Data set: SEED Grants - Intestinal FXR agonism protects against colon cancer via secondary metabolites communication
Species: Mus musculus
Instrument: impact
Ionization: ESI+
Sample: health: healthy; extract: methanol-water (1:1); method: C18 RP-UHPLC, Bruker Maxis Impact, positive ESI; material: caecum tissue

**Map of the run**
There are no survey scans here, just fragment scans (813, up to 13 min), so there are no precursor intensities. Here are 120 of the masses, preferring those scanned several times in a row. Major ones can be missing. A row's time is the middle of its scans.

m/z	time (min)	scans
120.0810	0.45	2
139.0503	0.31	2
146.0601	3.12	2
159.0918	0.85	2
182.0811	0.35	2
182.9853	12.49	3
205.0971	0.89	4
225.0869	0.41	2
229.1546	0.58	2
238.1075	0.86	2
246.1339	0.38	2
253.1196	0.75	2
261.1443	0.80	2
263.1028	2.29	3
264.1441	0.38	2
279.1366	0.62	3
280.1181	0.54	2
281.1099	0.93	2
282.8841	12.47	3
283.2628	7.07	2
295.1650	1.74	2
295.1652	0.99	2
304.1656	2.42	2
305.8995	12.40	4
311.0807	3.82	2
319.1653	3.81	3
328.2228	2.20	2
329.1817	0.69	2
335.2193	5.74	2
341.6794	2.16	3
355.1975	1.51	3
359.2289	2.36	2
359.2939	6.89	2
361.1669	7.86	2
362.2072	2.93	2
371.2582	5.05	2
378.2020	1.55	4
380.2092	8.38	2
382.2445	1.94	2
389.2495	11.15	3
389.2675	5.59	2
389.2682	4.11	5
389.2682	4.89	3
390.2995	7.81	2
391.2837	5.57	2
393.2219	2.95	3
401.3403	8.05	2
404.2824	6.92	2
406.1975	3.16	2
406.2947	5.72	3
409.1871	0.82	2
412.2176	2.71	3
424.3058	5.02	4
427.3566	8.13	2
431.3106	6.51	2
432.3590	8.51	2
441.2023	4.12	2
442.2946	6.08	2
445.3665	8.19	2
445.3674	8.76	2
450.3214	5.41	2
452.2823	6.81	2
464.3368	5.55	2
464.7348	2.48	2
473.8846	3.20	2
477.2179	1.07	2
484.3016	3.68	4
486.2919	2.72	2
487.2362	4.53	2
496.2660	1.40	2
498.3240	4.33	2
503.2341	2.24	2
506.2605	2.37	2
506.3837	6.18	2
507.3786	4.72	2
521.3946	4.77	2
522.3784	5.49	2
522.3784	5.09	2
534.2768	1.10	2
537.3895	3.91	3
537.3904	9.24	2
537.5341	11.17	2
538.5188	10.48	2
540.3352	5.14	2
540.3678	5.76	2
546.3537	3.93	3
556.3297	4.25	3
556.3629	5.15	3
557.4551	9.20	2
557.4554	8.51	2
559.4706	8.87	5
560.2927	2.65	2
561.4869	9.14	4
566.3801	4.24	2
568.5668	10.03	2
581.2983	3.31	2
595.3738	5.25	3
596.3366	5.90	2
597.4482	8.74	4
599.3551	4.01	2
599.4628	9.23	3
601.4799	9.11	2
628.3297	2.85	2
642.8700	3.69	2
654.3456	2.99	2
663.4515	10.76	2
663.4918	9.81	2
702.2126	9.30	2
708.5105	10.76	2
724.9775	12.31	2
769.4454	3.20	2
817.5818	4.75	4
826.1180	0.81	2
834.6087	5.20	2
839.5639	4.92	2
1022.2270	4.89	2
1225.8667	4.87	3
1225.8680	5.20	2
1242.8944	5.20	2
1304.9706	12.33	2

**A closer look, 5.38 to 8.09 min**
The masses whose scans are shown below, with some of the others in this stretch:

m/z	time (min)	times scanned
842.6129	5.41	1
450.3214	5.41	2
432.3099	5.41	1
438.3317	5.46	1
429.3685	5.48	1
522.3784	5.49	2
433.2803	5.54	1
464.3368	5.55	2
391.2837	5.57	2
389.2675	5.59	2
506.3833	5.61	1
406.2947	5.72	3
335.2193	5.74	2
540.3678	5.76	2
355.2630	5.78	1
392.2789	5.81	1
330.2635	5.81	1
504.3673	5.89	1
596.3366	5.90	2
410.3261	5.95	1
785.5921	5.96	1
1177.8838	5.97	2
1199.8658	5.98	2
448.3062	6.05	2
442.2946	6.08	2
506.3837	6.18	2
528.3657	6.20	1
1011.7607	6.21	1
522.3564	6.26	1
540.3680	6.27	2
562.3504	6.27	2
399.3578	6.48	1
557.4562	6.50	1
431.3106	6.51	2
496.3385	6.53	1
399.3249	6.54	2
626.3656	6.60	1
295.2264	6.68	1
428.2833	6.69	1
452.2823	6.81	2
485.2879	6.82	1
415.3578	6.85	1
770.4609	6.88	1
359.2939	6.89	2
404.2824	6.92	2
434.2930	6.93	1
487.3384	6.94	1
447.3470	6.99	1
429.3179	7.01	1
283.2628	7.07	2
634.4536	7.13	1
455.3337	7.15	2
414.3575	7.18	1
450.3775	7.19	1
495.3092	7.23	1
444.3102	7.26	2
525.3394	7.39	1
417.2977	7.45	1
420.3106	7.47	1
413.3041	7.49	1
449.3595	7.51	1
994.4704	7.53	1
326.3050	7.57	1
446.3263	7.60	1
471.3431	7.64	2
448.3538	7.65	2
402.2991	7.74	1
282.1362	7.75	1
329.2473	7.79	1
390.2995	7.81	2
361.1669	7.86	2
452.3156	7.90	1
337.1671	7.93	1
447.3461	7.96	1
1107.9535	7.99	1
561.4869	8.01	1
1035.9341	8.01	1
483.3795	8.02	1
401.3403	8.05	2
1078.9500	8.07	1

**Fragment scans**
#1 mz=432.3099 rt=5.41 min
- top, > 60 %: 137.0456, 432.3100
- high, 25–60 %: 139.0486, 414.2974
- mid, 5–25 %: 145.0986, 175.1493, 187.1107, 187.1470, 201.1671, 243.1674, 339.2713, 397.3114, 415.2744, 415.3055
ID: Ion formula probably C26H42NO4+.

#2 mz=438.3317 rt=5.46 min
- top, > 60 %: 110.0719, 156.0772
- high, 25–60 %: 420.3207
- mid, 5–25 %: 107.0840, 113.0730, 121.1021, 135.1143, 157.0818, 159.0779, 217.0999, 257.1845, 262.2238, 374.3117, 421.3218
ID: C24H44N3O4+; most likely C24H43N3O4 as [M+H]+. No structure assigned. This scan alone may not settle the call. Estimated probability 0.75.
Peaks: m/z 420.3207 C24H42N3O3+ | m/z 156.0772 C6H10N3O2+ | m/z 121.1021 C9H13+ | m/z 110.0719 C5H8N3+
Ranked candidates for C24H43N3O4 [M+H]+: CCCCCCCCCCCCCCCC(O)CC(=O)NC(Cc1cnc[nH]1)C(=O)O (in silico) (11%) | not listed (89%)

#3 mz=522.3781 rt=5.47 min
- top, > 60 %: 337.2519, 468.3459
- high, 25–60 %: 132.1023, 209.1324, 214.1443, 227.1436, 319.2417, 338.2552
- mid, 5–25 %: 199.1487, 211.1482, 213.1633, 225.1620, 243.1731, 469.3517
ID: Ion formula C30H52NO6+; adduct and structure open. Estimated probability 1.00. Class: Steroids and steroid derivatives.
Peaks: m/z 468.3459 C30H46NO3+ | m/z 227.1436 C16H19O+ | m/z 214.1443 C11H20NO3+ | m/z 213.1633 C16H21+ | m/z 211.1482 C16H19+ | m/z 209.1324 C16H17+ | m/z 199.1487 C15H19+ | m/z 132.1023 C6H14NO2+

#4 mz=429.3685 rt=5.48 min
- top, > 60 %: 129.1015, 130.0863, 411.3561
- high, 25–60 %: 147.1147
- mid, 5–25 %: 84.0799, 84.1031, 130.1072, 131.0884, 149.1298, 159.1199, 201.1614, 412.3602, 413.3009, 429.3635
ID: Ion formula C24H49N2O4+; adduct and structure open. This scan alone may not settle the call.

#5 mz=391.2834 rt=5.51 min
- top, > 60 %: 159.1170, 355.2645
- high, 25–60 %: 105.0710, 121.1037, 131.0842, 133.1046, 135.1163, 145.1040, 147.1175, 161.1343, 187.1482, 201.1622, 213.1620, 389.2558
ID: Ion formula C24H39O4+; adduct and structure open. This scan alone may not settle the call.

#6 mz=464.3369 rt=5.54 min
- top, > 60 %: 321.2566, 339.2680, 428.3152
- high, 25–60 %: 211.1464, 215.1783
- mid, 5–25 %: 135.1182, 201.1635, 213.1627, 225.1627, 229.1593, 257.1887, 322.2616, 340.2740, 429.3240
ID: Ala-DCA, CC(NC(=O)CCC(C)C1CCC2C3CCC4CC(O)CCC4(C)C3CC(O)C12C)C(=O)O or a close isomer (C27H45NO5, [M+H]+). Estimated probability 0.95.
Peaks: m/z 429.3240 C27H43NO3+• | m/z 428.3152 C27H42NO3+ | m/z 339.2680 C24H35O+ | m/z 321.2566 C24H33+ | m/z 229.1593 C16H21O+ | m/z 225.1627 C17H21+ | m/z 213.1627 C16H21+ | m/z 201.1635 C15H21+
Ranked candidates for C27H45NO5 [M+H]+: Ala-DCA, CC(NC(=O)CCC(C)C1CCC2C3CCC4CC(O)CCC4(C)C3CC(O)C12C)C(=O)O (16%) | CC(CCC(=O)N(C)CC(=O)O)C1CCC2C3C(O)CC4CCCCC4(C)C3CC(O)C12C (4%) | CC(CCC(=O)N(C)CC(=O)O)C1CCC2C3CCC4CC(O)CCC4(C)C3CC(O)C12C (3%) | not listed (77%)

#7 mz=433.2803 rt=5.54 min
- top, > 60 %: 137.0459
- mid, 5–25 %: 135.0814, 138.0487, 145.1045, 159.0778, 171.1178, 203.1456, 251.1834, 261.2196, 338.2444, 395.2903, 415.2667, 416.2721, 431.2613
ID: Ion formula probably C23H37N4O4+. Estimated probability 0.52.
Peaks: m/z 338.2444 C18H32N3O3+ | m/z 137.0459 C5H5N4O+ | m/z 135.0814 C9H11O+

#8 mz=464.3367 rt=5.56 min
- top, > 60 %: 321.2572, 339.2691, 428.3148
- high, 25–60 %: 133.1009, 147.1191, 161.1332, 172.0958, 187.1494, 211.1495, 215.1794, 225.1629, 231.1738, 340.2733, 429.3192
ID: Ala-DCA, CC(NC(=O)CCC(C)C1CCC2C3CCC4CC(O)CCC4(C)C3CC(O)C12C)C(=O)O or a close isomer (C27H45NO5, [M+H]+).

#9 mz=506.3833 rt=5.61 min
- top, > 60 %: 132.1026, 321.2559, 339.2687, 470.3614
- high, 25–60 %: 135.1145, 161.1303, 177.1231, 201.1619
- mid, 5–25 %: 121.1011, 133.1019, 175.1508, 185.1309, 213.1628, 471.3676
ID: Losses from the precursor: 2 H2O to 470.3614. By mass alone: 121.1011 C9H13+. Formula: undetermined. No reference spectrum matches.

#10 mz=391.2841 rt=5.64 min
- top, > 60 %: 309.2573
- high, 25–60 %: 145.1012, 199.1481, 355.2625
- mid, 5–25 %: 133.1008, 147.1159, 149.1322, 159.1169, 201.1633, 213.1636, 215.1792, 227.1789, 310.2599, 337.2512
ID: 12-Ketolithocholic acid, C24H38O4, [M+H]+, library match (level 2). SMILES CC(CCC(=O)O)C1CCC2C3CCC4CC(O)CCC4(C)C3CC(=O)C12C.
Peaks: m/z 355.2625 C24H35O2+ | m/z 309.2573 C23H33+ | m/z 227.1789 C17H23+ | m/z 215.1792 C16H23+ | m/z 213.1636 C16H21+ | m/z 201.1633 C15H21+ | m/z 199.1481 C15H19+ | m/z 159.1169 C12H15+ | m/z 149.1322 C11H17+ | m/z 147.1159 C11H15+ | m/z 145.1012 C11H13+ | m/z 133.1008 C10H13+

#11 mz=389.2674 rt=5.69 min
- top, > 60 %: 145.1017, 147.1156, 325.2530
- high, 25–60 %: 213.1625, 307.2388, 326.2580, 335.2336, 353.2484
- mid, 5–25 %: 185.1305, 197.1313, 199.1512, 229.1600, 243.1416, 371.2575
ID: Ion formula probably C24H37O4+. This scan alone may not settle the call.

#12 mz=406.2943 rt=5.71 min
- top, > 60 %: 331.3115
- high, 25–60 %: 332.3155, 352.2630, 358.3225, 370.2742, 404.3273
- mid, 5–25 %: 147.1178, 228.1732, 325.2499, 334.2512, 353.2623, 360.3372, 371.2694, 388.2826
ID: Ion formula C24H40NO4+; adduct and structure open. This scan alone may not settle the call. Some main peaks are unassigned, so the spectrum may be mixed.

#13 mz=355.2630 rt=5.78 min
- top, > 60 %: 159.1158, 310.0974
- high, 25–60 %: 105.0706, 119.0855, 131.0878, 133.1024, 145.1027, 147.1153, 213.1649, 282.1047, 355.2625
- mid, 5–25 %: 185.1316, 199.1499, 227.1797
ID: Ion formula C24H35O2+; adduct and structure open.

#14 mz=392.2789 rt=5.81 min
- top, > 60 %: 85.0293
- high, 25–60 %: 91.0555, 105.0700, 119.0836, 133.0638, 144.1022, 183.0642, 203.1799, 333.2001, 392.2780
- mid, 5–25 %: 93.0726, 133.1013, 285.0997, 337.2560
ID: Ion formula probably C23H38NO4+. Estimated probability 0.56.
Peaks: m/z 392.2780 C23H38NO4+ (precursor) | m/z 203.1799 C15H23+ | m/z 183.0642 C9H11O4+ | m/z 144.1022 C7H14NO2+ | m/z 133.1013 C10H13+ | m/z 133.0638 C9H9O+ | m/z 105.0700 C8H9+ | m/z 85.0293 C4H5O2+

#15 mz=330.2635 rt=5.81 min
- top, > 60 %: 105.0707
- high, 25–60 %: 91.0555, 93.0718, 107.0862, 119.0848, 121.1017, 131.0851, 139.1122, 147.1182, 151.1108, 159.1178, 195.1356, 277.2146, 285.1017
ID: Ion formula C18H36NO4+; adduct and structure open.

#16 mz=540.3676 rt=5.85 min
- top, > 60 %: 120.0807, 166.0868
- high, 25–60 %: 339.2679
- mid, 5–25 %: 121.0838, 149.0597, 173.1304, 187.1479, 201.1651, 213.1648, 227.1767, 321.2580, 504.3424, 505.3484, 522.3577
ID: Likely Phe-DCA, CC(CCC(=O)NC(Cc1ccccc1)C(=O)O)C1CCC2C3CCC4CC(O)CCC4(C)C3CC(O)C12C (C33H49NO5, [M+H]+). Estimated probability 0.70.
Peaks: m/z 522.3577 C33H48NO4+ | m/z 339.2679 C24H35O+ | m/z 321.2580 C24H33+ | m/z 187.1479 C14H19+ | m/z 166.0868 C9H12NO2+ (*NC(Cc1ccccc1)C(=O)O) | m/z 149.0597 C9H9O2+ (*C(Cc1ccccc1)C(=O)O) | m/z 120.0807 C8H10N+ phenylalanine immonium
Ranked candidates for C33H49NO5 [M+H]+: Phe-DCA, CC(CCC(=O)NC(Cc1ccccc1)C(=O)O)C1CCC2C3CCC4CC(O)CCC4(C)C3CC(O)C12C (70%) | Phenylalanine conjugated chenodeoxycholic acid, CC(CCC(=O)NC(Cc1ccccc1)C(=O)O)C1CCC2C3C(O)CC4CC(O)CCC4(C)C3CCC12C (4%) | not listed (26%)

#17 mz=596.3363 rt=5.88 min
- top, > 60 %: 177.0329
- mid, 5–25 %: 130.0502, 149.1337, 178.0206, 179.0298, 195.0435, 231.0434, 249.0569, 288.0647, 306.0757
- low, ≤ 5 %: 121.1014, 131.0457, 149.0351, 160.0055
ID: Ion formula probably C30H50N3O7S+. Estimated probability 0.88.
Peaks: m/z 179.0298 C4H7N2O6+ | m/z 160.0055 C5H6NO3S+ | m/z 149.0351 C7H5N2O2+ | m/z 131.0457 C4H7N2O3+ | m/z 130.0502 C5H8NO3+ | m/z 121.1014 C9H13+

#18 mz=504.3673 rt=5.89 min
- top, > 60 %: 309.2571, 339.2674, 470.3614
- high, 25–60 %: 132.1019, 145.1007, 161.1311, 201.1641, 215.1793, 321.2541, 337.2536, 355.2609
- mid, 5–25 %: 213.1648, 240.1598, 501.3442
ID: C30H50NO5+; most likely C30H49NO5 as [M+H]+. No structure assigned.

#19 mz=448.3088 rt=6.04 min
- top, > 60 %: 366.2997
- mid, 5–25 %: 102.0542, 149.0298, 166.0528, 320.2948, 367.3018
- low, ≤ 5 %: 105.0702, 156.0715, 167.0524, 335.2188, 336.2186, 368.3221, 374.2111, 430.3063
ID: C23H46NO5S+; most likely C23H45NO5S as [M+H]+. No structure assigned. Estimated probability 0.76.
Peaks: m/z 366.2997 C22H40NO3+ | m/z 320.2948 C21H38NO+ | m/z 166.0528 C5H12NO3S+ | m/z 102.0542 C4H8NO2+
Ranked candidates for C23H45NO5S [M+H]+: CCCCCCC(O)CCCCCCCCCCC(=O)NC(CCS(C)=O)C(=O)O (in silico) (19%) | CCCCCCCCCCCCCCCC(O)CC(=O)NC(CCS(C)=O)C(=O)O (in silico) (3%) | not listed (78%)

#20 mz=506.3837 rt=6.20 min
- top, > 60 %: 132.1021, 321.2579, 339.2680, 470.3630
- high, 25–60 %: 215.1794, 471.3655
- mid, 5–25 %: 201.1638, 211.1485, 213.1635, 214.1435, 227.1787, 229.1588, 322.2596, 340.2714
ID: Ion formula C30H52NO5+; adduct and structure open. Estimated probability 1.00.
Peaks: m/z 470.3630 C30H48NO3+ | m/z 229.1588 C16H21O+ | m/z 227.1787 C17H23+ | m/z 215.1794 C16H23+ | m/z 214.1435 C11H20NO3+ | m/z 213.1635 C16H21+ | m/z 211.1485 C16H19+ | m/z 201.1638 C15H21+ | m/z 132.1021 C6H14NO2+

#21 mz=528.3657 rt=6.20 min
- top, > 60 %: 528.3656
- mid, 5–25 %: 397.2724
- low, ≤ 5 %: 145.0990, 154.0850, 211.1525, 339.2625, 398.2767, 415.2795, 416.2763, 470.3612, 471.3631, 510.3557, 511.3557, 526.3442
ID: C30H51NNaO5+; most likely C30H51NO5 as [M+Na]+. No structure assigned. Estimated probability 0.93.
Peaks: m/z 528.3656 C30H51NNaO5+ (precursor) | m/z 510.3557 C30H49NNaO4+ | m/z 416.2763 C23H39NNaO4+ | m/z 397.2724 C24H38NaO3+
Ranked candidates for C30H51NO5 [M+Na]+: leucinodeoxycholic acid, CC(C)CC(NC(=O)CCC(C)C1CCC2C3CCC4CC(O)CCC4(C)C3CC(O)C12C)C(=O)O (41%) | Ile-DCA, CCC(C)C(NC(=O)CCC(C)C1CCC2C3CCC4CC(O)CCC4(C)C3CC(O)C12C)C(=O)O (5%) | not listed (54%)

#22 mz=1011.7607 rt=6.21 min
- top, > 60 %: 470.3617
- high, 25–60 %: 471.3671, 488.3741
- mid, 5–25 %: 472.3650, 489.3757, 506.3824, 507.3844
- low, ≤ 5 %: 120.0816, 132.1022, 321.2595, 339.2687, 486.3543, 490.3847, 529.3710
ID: Ion formula C60H103N2O10+; adduct and structure open. Estimated probability 1.00.
Peaks: m/z 506.3824 C30H52NO5+ | m/z 488.3741 C30H50NO4+ | m/z 470.3617 C30H48NO3+ | m/z 339.2687 C24H35O+

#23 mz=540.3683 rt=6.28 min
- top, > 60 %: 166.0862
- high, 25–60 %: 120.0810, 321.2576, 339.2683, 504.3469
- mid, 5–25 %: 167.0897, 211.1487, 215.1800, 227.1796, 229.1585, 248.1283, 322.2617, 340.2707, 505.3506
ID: [M+H]+, C33H49NO5, CC(CCC(=O)NC(Cc1ccccc1)C(=O)O)C1CCC2C3CCC4CC(O)CCC4(C)C3CC(O)C12C, Phe-DCA [level 2] Alternative with the same formula: Phenylalanine conjugated chenodeoxycholic acid (CC(CCC(=O)NC(Cc1ccccc1)C(=O)O)C1CCC2C3C(O)CC4CC(O)CCC4(C)C3CCC12C).
Peaks: m/z 504.3469 C33H46NO3+ | m/z 339.2683 C24H35O+ | m/z 321.2576 C24H33+ | m/z 248.1283 C14H18NO3+ | m/z 229.1585 C16H21O+ | m/z 227.1796 C17H23+ | m/z 215.1800 C16H23+ | m/z 211.1487 C16H19+ | m/z 166.0862 C9H12NO2+ | m/z 120.0810 C8H10N+

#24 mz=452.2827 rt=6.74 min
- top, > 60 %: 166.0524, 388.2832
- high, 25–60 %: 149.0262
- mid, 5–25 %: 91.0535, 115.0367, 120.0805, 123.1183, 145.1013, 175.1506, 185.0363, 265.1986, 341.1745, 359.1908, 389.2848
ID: Ion formula C25H42NO4S+; adduct and structure open. Estimated probability 0.91.
Peaks: m/z 388.2832 C24H38NO3+ | m/z 265.1986 C17H29S+ | m/z 175.1506 C10H23S+ | m/z 166.0524 C5H12NO3S+ | m/z 149.0262 C5H9O3S+ | m/z 145.1013 C11H13+ | m/z 120.0805 C8H10N+ | m/z 91.0535 C7H7+

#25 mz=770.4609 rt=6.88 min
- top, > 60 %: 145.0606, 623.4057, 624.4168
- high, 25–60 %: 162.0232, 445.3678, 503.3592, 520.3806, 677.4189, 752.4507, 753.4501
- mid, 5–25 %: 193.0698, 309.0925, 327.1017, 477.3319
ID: Losses from the precursor: H2O to 752.4507. By mass alone: 145.0606 C5H9N2O3+. Formula: undetermined. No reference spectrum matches.

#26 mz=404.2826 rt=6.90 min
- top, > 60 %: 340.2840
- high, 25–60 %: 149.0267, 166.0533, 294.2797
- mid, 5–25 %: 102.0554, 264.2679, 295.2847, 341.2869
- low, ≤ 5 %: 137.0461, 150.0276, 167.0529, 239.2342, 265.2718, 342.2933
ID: C21H42NO4S+; most likely C21H41NO4S as [M+H]+. No structure assigned. Estimated probability 0.97.
Peaks: m/z 340.2840 C20H38NO3+ | m/z 294.2797 C19H36NO+ | m/z 264.2679 C18H34N+ | m/z 166.0533 C5H12NO3S+ | m/z 149.0267 C5H9O3S+ | m/z 102.0554 C4H8NO2+
Ranked candidates for C21H41NO4S [M+H]+: 2-(hexadecanoylamino)-4-methylsulfinylbutanoic acid, CCCCCCCCCCCCCCCC(=O)NC(CCS(C)=O)C(=O)O (in silico) (14%) | not listed (86%)

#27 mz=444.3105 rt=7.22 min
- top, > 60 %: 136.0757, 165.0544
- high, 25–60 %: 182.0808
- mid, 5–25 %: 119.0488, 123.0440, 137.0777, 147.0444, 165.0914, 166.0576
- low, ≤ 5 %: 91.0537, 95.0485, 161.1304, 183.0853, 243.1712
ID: C27H41NO4, seen as [M+H]+: FA 18:2 amide of tyrosine.
Peaks: m/z 182.0808 C9H12NO3+ | m/z 165.0544 C9H9O3+ | m/z 147.0444 C9H7O2+ | m/z 136.0757 C8H10NO+ | m/z 123.0440 C7H7O2+ | m/z 119.0488 C8H7O+ | m/z 95.0485 C6H7O+ | m/z 91.0537 C7H7+

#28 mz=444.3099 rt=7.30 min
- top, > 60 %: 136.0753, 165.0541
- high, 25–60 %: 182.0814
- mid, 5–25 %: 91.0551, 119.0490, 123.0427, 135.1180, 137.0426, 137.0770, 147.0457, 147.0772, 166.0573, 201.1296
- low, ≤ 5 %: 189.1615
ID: C27H42NO4+; most likely C27H41NO4 as [M+H]+. No structure assigned. Estimated probability 0.94.
Peaks: m/z 182.0814 C9H12NO3+ | m/z 165.0541 C9H9O3+ | m/z 136.0753 C8H10NO+ | m/z 119.0490 C8H7O+ | m/z 91.0551 C7H7+

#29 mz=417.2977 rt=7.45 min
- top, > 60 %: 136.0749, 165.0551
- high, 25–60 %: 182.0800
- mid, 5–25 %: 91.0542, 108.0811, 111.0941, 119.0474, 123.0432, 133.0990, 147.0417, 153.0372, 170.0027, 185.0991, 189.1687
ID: By mass alone: 108.0811 C7H10N+, 91.0542 C7H7+. Formula: undetermined. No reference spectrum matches.

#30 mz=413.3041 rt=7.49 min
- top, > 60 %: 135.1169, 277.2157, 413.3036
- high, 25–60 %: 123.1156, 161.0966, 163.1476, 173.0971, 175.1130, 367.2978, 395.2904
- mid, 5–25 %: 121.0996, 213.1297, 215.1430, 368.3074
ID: Ion formula C27H41O3+; adduct and structure open.

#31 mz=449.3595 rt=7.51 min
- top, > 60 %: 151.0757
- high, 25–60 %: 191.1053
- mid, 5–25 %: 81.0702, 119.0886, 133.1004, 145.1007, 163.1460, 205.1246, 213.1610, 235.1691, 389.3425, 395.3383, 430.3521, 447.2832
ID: By mass alone: 151.0757 C9H11O2+, 145.1007 C11H13+, 81.0702 C6H9+. Formula candidates: C26H50NaO4+, score 0.13. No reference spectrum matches.

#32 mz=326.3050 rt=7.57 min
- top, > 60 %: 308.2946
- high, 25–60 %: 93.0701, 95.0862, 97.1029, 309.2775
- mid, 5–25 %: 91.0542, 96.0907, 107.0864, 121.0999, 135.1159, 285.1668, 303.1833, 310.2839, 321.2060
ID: Ion formula C20H40NO2+; adduct and structure open. Estimated probability 1.00.
Peaks: m/z 308.2946 C20H38NO+ | m/z 135.1159 C10H15+ | m/z 107.0864 C8H11+ | m/z 95.0862 C7H11+ | m/z 93.0701 C7H9+ | m/z 91.0542 C7H7+

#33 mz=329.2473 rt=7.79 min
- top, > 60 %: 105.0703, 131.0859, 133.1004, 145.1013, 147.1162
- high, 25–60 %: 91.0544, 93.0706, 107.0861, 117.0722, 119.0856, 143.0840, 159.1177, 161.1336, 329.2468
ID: Ion formula C22H33O2+; adduct and structure open. Estimated probability 1.00.
Peaks: m/z 329.2468 C22H33O2+ (precursor) | m/z 147.1162 C11H15+ | m/z 145.1013 C11H13+ | m/z 133.1004 C10H13+ | m/z 131.0859 C10H11+ | m/z 119.0856 C9H11+ | m/z 107.0861 C8H11+ | m/z 105.0703 C8H9+ | m/z 93.0706 C7H9+ | m/z 91.0544 C7H7+

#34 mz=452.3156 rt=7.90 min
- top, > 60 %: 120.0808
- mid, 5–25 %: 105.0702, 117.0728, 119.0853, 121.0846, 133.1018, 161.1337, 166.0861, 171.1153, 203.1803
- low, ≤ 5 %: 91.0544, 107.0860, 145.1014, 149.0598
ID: C29H42NO3+; most likely C29H41NO3 as [M+H]+. No structure assigned. Estimated probability 0.95.
Peaks: m/z 166.0861 C9H12NO2+ | m/z 133.1018 C10H13+ | m/z 120.0808 C8H10N+ | m/z 119.0853 C9H11+ | m/z 107.0860 C8H11+ | m/z 105.0702 C8H9+ | m/z 91.0544 C7H7+

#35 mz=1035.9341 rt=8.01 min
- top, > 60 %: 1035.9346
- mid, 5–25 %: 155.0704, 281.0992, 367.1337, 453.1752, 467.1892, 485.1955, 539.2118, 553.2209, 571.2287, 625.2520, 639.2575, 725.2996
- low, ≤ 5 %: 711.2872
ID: By mass alone: 155.0704 C8H11O3+. Formula: undetermined. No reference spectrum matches.

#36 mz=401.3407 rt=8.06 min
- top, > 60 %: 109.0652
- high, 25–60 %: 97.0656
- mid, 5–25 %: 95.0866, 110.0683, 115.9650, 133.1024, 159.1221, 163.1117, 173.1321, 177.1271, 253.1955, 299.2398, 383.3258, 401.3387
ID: Ion formula C27H45O2+; adduct and structure open. Estimated probability 1.00.
Peaks: m/z 401.3387 C27H45O2+ (precursor) | m/z 177.1271 C12H17O+ | m/z 173.1321 C13H17+ | m/z 163.1117 C11H15O+ | m/z 109.0652 C7H9O+ | m/z 97.0656 C6H9O+
Ranked candidates for C27H44O2 [M+H]+: 7-alpha-hydroxy-4-cholesten-3-one, CC(C)CCCC(C)C1CCC2C3C(O)CC4=CC(=O)CCC4(C)C3CCC12C (28%) | CC(C)CCCC(C)C1(O)CCC2C3CCC4=CC(=O)CCC4(C)C3CCC21C (12%) | CCC(CCC(C)(C)O)C1CCC2C3CCC4=CC(=O)CCC4(C)C3CCC12C (6%) | CC(C)CC(O)CC(C)C1CCC2C3CCC4=CC(=O)CCC4(C)C3CCC12C (5%) | 3-oxocholest-4-en-26-ol, CC(CO)CCCC(C)C1CCC2C3CCC4=CC(=O)CCC4(C)C3CCC12C (5%) | not listed (44%)

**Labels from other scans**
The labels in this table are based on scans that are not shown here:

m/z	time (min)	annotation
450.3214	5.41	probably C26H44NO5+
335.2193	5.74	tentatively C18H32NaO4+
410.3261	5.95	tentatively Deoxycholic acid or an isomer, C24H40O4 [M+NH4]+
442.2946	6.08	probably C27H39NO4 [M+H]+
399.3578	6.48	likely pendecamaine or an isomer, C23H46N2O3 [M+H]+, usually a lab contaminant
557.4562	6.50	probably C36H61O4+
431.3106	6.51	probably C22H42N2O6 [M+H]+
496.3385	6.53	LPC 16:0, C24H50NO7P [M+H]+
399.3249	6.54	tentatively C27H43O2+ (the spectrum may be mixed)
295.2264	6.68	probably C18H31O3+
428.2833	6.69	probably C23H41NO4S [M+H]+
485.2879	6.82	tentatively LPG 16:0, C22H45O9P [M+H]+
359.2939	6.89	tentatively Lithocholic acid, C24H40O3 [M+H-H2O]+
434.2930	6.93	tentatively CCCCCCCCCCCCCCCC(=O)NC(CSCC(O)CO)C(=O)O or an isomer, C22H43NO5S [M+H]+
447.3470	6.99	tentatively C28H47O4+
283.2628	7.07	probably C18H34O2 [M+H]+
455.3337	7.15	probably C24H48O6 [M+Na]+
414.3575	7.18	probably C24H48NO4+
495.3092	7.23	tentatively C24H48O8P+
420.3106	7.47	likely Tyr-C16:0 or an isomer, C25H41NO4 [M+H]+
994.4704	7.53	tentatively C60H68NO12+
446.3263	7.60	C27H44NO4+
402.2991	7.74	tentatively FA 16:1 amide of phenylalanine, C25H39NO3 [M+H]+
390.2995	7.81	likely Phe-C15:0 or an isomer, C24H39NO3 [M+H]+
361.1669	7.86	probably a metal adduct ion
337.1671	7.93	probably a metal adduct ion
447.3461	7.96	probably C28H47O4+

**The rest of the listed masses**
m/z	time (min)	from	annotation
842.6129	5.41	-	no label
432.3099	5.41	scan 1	tentatively C26H42NO4+
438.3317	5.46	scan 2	probably C24H43N3O4 [M+H]+
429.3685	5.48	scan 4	probably C24H49N2O4+
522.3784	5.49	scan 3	C30H52NO6+
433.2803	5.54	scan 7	tentatively C23H37N4O4+
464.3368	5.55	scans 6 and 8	Ala-DCA or an isomer, C27H45NO5 [M+H]+
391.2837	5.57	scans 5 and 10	putatively 12-Ketolithocholic acid, C24H38O4 [M+H]+
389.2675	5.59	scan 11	tentatively C24H37O4+
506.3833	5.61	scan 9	no label
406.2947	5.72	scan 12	probably C24H40NO4+ (the spectrum may be mixed)
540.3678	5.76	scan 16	likely Phe-DCA, C33H49NO5 [M+H]+
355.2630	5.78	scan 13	probably C24H35O2+
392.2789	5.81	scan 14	tentatively C23H38NO4+
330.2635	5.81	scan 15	probably C18H36NO4+
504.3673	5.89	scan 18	probably C30H49NO5 [M+H]+
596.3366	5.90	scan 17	tentatively C30H50N3O7S+
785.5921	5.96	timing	probably [2M+H]+ of the molecule that gives 410.3261 (tentatively Deoxycholic acid or an isomer)
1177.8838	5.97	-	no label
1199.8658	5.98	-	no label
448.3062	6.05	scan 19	probably C23H45NO5S [M+H]+
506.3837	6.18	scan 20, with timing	probably [M+H]+ of the molecule that gives 528.3657 (C30H51NO5)
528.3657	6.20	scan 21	probably C30H51NO5 [M+Na]+
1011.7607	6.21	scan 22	C60H103N2O10+
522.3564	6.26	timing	probably [M+H-H2O]+ of the molecule that gives 540.3680 (putatively Phe-DCA or an isomer)
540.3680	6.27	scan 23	putatively Phe-DCA or an isomer, C33H49NO5 [M+H]+
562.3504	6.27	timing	probably [M+Na]+ of the molecule that gives 540.3680 (putatively Phe-DCA or an isomer)
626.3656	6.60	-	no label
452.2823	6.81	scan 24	C25H42NO4S+
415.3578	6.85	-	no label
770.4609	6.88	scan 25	no label
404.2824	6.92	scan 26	probably C21H41NO4S [M+H]+
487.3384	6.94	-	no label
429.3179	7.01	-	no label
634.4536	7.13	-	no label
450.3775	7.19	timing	probably [M+NH4]+ of the molecule that gives 455.3337 (C24H48O6)
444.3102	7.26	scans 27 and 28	putatively FA 18:2 amide of tyrosine, C27H41NO4 [M+H]+
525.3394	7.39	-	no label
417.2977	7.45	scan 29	no label
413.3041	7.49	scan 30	probably C27H41O3+
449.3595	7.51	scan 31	no label
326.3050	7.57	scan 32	C20H40NO2+
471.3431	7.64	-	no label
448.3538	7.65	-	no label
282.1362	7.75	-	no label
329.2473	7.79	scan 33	C22H33O2+
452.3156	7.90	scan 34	probably C29H41NO3 [M+H]+
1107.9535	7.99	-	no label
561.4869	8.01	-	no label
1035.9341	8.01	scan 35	no label
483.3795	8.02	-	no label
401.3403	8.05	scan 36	C27H45O2+
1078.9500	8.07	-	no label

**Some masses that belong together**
- At 5.95 min, 2 masses probably come from one molecule, tentatively Deoxycholic acid or an isomer (C24H40O4): 410.3261 [M+NH4]+ and 785.5921 [2M+H]+.
- At 6.20 min, 2 masses probably come from one molecule, C30H51NO5: 528.3657 [M+Na]+ and 506.3837 [M+H]+.
- At 6.27 min, 3 masses probably come from one molecule, putatively Phe-DCA or an isomer (C33H49NO5): 540.3680 [M+H]+, 562.3504 [M+Na]+ and 522.3564 [M+H-H2O]+.
- At 7.15 min, 2 masses probably come from one molecule, C24H48O6: 455.3337 [M+Na]+ and 450.3775 [M+NH4]+.